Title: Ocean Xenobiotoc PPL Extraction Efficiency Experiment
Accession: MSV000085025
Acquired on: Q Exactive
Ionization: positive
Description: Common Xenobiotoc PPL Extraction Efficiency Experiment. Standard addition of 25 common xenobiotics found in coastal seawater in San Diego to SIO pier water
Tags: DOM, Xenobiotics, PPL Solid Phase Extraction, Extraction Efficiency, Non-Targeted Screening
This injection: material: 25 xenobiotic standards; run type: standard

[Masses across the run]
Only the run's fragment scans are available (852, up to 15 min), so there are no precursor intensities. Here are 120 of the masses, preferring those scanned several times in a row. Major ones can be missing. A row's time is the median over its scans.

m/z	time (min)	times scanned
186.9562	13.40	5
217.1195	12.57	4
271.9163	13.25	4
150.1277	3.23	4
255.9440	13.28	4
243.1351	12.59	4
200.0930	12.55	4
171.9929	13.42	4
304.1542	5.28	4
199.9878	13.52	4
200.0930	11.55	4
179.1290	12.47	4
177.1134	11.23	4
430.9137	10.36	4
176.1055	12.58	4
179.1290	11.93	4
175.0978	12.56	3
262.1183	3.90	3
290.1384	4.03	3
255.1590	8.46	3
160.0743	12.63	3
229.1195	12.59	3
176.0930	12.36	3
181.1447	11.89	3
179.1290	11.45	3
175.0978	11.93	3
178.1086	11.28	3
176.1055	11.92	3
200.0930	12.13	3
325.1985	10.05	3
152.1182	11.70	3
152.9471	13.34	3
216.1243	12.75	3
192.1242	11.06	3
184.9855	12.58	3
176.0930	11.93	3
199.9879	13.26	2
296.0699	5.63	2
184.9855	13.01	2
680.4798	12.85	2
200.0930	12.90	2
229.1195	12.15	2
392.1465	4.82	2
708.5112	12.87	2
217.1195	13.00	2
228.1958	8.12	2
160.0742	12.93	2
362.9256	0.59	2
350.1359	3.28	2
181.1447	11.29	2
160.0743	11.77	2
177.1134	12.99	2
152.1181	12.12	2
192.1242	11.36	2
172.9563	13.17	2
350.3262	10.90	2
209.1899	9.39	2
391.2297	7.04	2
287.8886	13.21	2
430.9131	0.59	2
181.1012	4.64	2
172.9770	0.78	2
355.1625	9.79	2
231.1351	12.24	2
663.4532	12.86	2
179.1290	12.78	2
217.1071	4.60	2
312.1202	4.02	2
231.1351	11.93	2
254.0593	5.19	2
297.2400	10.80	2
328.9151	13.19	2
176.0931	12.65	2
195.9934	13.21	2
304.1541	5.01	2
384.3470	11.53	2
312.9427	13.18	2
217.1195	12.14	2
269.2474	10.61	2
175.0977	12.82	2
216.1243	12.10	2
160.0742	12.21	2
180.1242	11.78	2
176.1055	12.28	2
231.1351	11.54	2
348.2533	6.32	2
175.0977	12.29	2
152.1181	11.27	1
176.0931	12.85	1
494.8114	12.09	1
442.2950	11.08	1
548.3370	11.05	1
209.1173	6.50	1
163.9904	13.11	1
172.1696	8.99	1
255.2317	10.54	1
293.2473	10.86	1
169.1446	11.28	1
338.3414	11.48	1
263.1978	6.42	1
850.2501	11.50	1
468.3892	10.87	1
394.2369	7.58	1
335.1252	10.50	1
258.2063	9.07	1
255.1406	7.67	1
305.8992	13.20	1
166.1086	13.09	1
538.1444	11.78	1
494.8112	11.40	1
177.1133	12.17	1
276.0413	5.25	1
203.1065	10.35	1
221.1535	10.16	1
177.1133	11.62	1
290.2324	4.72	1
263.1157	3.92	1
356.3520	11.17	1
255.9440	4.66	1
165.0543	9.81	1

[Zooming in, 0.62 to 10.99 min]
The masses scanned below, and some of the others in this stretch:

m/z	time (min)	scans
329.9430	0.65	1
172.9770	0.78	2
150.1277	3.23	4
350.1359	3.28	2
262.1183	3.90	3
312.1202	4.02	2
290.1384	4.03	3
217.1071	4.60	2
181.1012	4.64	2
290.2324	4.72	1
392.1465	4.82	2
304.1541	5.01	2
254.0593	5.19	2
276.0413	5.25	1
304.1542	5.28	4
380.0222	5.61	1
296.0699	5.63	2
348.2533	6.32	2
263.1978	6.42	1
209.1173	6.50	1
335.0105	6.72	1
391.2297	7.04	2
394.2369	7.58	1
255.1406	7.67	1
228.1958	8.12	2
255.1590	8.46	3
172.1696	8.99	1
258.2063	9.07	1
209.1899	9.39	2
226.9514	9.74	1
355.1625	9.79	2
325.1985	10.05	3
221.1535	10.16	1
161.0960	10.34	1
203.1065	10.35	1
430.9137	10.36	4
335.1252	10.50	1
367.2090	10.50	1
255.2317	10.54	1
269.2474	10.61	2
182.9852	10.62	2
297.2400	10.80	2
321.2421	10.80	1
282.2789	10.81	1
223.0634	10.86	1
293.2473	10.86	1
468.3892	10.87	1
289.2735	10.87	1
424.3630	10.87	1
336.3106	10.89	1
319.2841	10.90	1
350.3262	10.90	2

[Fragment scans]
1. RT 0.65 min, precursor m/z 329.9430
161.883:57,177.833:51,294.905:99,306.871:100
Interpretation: Reads as inorganic or metal-containing ion. Confidence 0.65.

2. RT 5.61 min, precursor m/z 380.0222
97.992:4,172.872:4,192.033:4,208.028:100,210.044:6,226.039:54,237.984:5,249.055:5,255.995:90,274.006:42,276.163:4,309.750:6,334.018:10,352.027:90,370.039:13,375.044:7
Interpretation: Losses from the precursor: CO to 352.027. Tentative formulas, best first: C11H14N3O8S2+, score 0.16. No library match.

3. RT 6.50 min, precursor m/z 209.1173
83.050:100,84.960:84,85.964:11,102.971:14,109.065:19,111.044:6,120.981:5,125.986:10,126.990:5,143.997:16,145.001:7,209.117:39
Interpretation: Composition C12H17O3+; not identified further.

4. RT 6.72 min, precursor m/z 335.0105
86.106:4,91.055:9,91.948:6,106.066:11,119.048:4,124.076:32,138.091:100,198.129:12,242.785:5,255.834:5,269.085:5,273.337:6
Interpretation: By mass alone: 124.076 C7H10NO+, 106.066 C7H8N+. No formula scored well. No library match.

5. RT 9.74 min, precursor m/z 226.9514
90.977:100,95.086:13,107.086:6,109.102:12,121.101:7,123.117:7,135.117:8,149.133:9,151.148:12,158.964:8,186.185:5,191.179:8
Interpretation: Reads as salt cluster ion. Confidence 0.94.

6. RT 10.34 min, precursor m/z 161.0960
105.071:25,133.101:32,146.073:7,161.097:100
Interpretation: C11H13O+; most likely C11H12O as [M+H]+. No structure assigned. Confidence 0.84.
Assigned peaks: 105.071 C8H9+ loss of C3H4O; 133.101 C10H13+ loss of CO; 146.073 C10H10O+•; 161.097 C11H13O+ precursor

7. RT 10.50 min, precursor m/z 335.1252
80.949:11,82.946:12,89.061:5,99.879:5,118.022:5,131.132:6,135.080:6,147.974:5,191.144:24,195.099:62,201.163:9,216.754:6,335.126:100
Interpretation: Composition C19H20NaO4+; not identified further. This ion alone may not settle the call.

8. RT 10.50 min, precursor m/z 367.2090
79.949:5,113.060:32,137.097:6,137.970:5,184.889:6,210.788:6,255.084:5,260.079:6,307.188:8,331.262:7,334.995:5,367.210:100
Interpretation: Tentative composition C18H32NaO6+. Confidence 0.85.
Assigned peaks: 113.060 C6H9O2+; 137.097 C9H13O+; 255.084 C10H16NaO6+ loss of C8H16; 307.188 C16H28NaO4+ loss of C2H4O2; 367.210 C18H32NaO6+ precursor

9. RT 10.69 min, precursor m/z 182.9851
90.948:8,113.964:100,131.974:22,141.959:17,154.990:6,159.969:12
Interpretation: Reads as inorganic or metal-containing ion. Confidence 0.80.

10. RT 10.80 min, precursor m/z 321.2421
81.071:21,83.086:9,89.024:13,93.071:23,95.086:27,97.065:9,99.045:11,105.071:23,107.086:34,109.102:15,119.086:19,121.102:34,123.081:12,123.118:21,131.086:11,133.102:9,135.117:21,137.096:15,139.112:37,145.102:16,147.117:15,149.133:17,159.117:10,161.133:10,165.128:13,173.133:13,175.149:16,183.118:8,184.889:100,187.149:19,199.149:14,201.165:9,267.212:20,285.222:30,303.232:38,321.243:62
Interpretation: C20H33O3+; most likely C20H32O3 as [M+H]+. No structure assigned. Confidence 0.70.
Structure candidates for C20H32O3 [M+H]+, most likely first: CC1=C(CCC(C)CC(=O)O)C2(C)CCCC(C)(C)C2C(=O)C1, p=0.09; CC1=CCC(C(C)C)C2C1C1CC3(C)OC(C)(CCC3O)C2O1, p=0.06; other, p=0.85
Assigned peaks: 81.071 C6H9+; 83.086 C6H11+; 89.024 C3H5O3+; 93.071 C7H9+; 95.086 C7H11+; 97.065 C6H9O+; 99.045 C5H7O2+; 105.071 C8H9+; 107.086 C8H11+; 109.102 C8H13+; 119.086 C9H11+; 121.102 C9H13+; 123.081 C8H11O+ loss of C12H22O2; 123.118 C9H15+ loss of C11H18O3; 131.086 C10H11+ loss of C10H22O3; 133.102 C10H13+ loss of C10H20O3; 135.117 C10H15+ loss of C10H18O3; 137.096 C9H13O+ loss of C11H20O2; 139.112 C9H15O+ loss of C11H18O2; 145.102 C11H13+ loss of C9H20O3; 147.117 C11H15+ loss of C9H18O3; 149.133 C11H17+ loss of C9H16O3; 159.117 C12H15+ loss of C8H18O3; 161.133 C12H17+ loss of C8H16O3; 165.128 C11H17O+ loss of C9H16O2; 173.133 C13H17+ loss of C7H16O3; 175.149 C13H19+ loss of C7H14O3; 187.149 C14H19+ loss of C6H14O3; 201.165 C15H21+ loss of C5H12O3; 267.212 C20H27+ loss of 3 H2O; 285.222 C20H29O+ loss of 2 H2O; 303.232 C20H31O2+ loss of H2O; 321.243 C20H33O3+ precursor

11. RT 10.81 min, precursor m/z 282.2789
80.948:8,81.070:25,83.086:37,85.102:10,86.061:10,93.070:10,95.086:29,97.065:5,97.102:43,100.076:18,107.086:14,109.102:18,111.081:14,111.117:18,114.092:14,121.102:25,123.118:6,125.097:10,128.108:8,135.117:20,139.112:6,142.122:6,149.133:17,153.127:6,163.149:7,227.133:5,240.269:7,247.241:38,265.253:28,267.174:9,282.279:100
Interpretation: Tentatively the lipid FA 18:1 amide (C18H35NO, [M+H]+). Confidence 0.63.
Assigned peaks: 81.070 C6H9+; 83.086 C6H11+ loss of C12H25NO; 85.102 C6H13+ loss of C12H23NO; 86.061 C4H8NO+ loss of C14H28; 93.070 C7H9+; 95.086 C7H11+ loss of C11H25NO; 97.065 C6H9O+ loss of C12H27N; 97.102 C7H13+ loss of C11H23NO; 100.076 C5H10NO+ loss of C13H26; 107.086 C8H11+; 109.102 C8H13+ loss of C10H23NO; 111.081 C7H11O+ loss of C11H25N; 111.117 C8H15+ loss of C10H21NO; 114.092 C6H12NO+ loss of C12H24; 121.102 C9H13+; 123.118 C9H15+ loss of C9H21NO; 125.097 C8H13O+ loss of C10H23N; 128.108 C7H14NO+ loss of C11H22; 135.117 C10H15+; 139.112 C9H15O+ loss of C9H21N; 142.122 C8H16NO+ loss of C10H20; 149.133 C11H17+; 153.127 C10H17O+ loss of C8H19N; 240.269 C16H34N+ loss of C2H2O; 265.253 C18H33O+ loss of NH3; 282.279 C18H36NO+ precursor

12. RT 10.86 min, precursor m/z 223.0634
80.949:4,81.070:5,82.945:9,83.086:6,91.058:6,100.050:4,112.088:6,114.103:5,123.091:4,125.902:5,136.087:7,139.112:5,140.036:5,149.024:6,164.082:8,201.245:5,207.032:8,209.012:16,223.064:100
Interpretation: By mass alone: 136.087 C7H10N3+, 83.086 C6H11+, 81.070 C6H9+. No formula scored well. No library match.

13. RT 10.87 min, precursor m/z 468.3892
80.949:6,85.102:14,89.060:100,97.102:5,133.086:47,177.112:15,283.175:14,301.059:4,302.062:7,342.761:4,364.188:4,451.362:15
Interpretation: C24H54NO7+; most likely C24H50O7 as [M+NH4]+. No structure assigned. Confidence 0.81. Class: Organooxygen compounds.
Structure candidates for C24H50O7 [M+NH4]+, most likely first: Hexaethylene glycol monododecyl ether, CCCCCCCCCCCCOCCOCCOCCOCCOCCOCCO, p=0.38; CCCCCCCCCCC(C)OCCOCCOCCOCCOCCOCCO (in silico), p=0.05; other, p=0.57
Assigned peaks: 85.102 C6H13+; 97.102 C7H13+; 283.175 C12H27O7+ loss of C12H27N

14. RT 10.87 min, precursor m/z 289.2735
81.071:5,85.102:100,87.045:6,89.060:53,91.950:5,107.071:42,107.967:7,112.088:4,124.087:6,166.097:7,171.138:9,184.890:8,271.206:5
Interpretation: C17H37O3+; most likely C17H36O3 as [M+H]+. No structure assigned. Confidence 0.73.
Assigned peaks: 81.071 C6H9+; 85.102 C6H13+; 87.045 C4H7O2+; 107.071 C4H11O3+ loss of C13H26

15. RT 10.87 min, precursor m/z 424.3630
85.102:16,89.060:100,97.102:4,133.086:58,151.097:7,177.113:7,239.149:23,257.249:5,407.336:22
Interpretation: [M+NH4]+ of C22H46O6; probably Laureth-5, CCCCCCCCCCCCOCCOCCOCCOCCOCCO or a near isomer. Confidence 0.81. Class: Organooxygen compounds.
Assigned peaks: 85.102 C6H13+; 97.102 C7H13+; 151.097 C6H15O4+; 239.149 C10H23O6+ loss of C12H27N

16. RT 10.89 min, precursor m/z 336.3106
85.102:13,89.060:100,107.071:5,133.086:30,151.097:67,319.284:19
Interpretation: [M+NH4]+ of C18H38O4; probably Triethylene Glycol Monododecyl Ether, CCCCCCCCCCCCOCCOCCOCCO or a near isomer. Confidence 0.72. Class: Organooxygen compounds.
Assigned peaks: 85.102 C6H13+; 107.071 C4H11O3+; 151.097 C6H15O4+ loss of C12H27N; 319.284 C18H39O4+ loss of NH3

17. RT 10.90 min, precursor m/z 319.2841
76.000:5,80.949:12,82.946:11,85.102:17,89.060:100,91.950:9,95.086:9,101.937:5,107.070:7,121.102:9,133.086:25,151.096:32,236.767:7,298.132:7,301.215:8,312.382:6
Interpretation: Comes out with scan 16, and together they fit one molecule, C18H38O4, as [M+NH4]+ there and [M+H]+ here. [M+H]+ of C18H38O4; probably Triethylene Glycol Monododecyl Ether, CCCCCCCCCCCCOCCOCCOCCO or a near isomer. Confidence 0.77. Class: Organooxygen compounds.
Assigned peaks: 85.102 C6H13+; 95.086 C7H11+; 107.070 C4H11O3+; 121.102 C9H13+; 151.096 C6H15O4+ loss of C12H24

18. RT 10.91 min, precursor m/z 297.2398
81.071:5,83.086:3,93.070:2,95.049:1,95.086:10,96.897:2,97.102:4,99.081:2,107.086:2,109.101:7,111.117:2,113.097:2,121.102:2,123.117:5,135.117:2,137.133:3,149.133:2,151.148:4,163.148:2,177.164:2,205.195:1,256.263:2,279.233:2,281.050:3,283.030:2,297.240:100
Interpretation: Tentatively 2-(2-dodecoxyethoxy)ethanol, CCCCCCCCCCCCOCCOCCO or a related isomer (C16H34O3, [M+Na]+). This ion alone may not settle the call. Confidence 0.52.
Assigned peaks: 81.071 C6H9+; 83.086 C6H11+; 93.070 C7H9+; 95.086 C7H11+; 97.102 C7H13+; 99.081 C6H11O+; 107.086 C8H11+; 109.101 C8H13+; 111.117 C8H15+; 113.097 C7H13O+; 121.102 C9H13+; 123.117 C9H15+; 135.117 C10H15+; 137.133 C10H17+; 149.133 C11H17+; 151.148 C11H19+; 163.148 C12H19+; 177.164 C13H21+; 205.195 C15H25+; 297.240 C16H34NaO3+ precursor

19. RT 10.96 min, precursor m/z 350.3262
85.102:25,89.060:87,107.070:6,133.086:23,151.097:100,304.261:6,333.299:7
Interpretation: Tentatively 2-[2-(2-tridecoxyethoxy)ethoxy]ethanol, CCCCCCCCCCCCCOCCOCCOCCO or a related isomer (C19H40O4, [M+NH4]+). Confidence 0.57. Class: Organooxygen compounds.
Assigned peaks: 85.102 C6H13+; 107.070 C4H11O3+; 151.097 C6H15O4+ loss of C13H29N

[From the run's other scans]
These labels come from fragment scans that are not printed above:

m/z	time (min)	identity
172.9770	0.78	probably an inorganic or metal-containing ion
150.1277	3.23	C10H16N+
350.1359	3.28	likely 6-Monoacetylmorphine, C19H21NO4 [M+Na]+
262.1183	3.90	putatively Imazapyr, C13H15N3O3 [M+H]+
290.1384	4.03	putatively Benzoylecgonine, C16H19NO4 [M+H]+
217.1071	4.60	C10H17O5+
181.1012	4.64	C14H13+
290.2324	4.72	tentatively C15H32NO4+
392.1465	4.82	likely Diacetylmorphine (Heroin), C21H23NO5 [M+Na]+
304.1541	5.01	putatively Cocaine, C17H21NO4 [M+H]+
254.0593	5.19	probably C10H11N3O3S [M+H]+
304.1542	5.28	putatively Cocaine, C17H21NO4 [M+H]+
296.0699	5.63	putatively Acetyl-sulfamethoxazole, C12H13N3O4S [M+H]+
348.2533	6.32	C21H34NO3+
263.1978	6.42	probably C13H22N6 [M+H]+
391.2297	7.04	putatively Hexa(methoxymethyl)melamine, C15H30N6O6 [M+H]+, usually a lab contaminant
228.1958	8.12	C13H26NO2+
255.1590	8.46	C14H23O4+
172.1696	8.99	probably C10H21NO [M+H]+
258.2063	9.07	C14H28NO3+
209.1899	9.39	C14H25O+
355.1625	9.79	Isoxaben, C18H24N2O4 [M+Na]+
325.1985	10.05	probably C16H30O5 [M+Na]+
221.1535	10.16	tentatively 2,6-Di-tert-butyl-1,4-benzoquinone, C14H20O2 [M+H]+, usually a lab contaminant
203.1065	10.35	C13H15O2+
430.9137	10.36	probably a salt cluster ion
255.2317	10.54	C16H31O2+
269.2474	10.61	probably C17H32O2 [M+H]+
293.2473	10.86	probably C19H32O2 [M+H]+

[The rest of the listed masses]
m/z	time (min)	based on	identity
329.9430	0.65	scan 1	probably an inorganic or metal-containing ion
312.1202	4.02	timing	probably [M+Na]+ of the molecule that gives 290.1384 (putatively Benzoylecgonine)
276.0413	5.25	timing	probably [M+Na]+ of the molecule that gives 254.0593 (C10H11N3O3S)
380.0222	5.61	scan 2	unknown
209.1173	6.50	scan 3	probably C12H17O3+
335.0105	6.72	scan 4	unknown
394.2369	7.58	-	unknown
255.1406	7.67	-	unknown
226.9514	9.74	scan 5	probably a salt cluster ion
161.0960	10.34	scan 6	probably C11H12O [M+H]+
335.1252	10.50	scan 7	probably C19H20NaO4+
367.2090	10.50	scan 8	tentatively C18H32NaO6+
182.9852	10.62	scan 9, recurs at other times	probably an inorganic or metal-containing ion (perhaps background, or a peak's tail)
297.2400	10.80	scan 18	tentatively 2-(2-dodecoxyethoxy)ethanol or an isomer, C16H34O3 [M+Na]+, usually a lab contaminant
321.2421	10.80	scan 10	probably C20H32O3 [M+H]+
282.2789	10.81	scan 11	tentatively FA 18:1 amide, C18H35NO [M+H]+, usually a lab contaminant
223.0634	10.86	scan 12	unknown
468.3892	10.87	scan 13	probably C24H50O7 [M+NH4]+
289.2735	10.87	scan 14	probably C17H36O3 [M+H]+
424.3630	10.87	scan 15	likely Laureth-5 or an isomer, C22H46O6 [M+NH4]+, usually a lab contaminant
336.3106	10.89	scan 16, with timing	probably [M+NH4]+ of the molecule that gives 319.2841 (likely Triethylene Glycol Monododecyl Ether or an isomer), usually a lab contaminant
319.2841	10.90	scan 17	likely Triethylene Glycol Monododecyl Ether or an isomer, C18H38O4 [M+H]+, usually a lab contaminant
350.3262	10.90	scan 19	tentatively 2-[2-(2-tridecoxyethoxy)ethoxy]ethanol or an isomer, C19H40O4 [M+NH4]+, usually a lab contaminant

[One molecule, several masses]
- At 4.03 min, 2 masses probably come from one molecule, putatively Benzoylecgonine (C16H19NO4): 290.1384 [M+H]+ and 312.1202 [M+Na]+.
- At 5.19 min, 2 masses probably come from one molecule, C10H11N3O3S: 254.0593 [M+H]+ and 276.0413 [M+Na]+.
- At 10.90 min, 2 masses probably come from one molecule, likely Triethylene Glycol Monododecyl Ether or an isomer (C18H38O4), usually a lab contaminant: 319.2841 [M+H]+ and 336.3106 [M+NH4]+.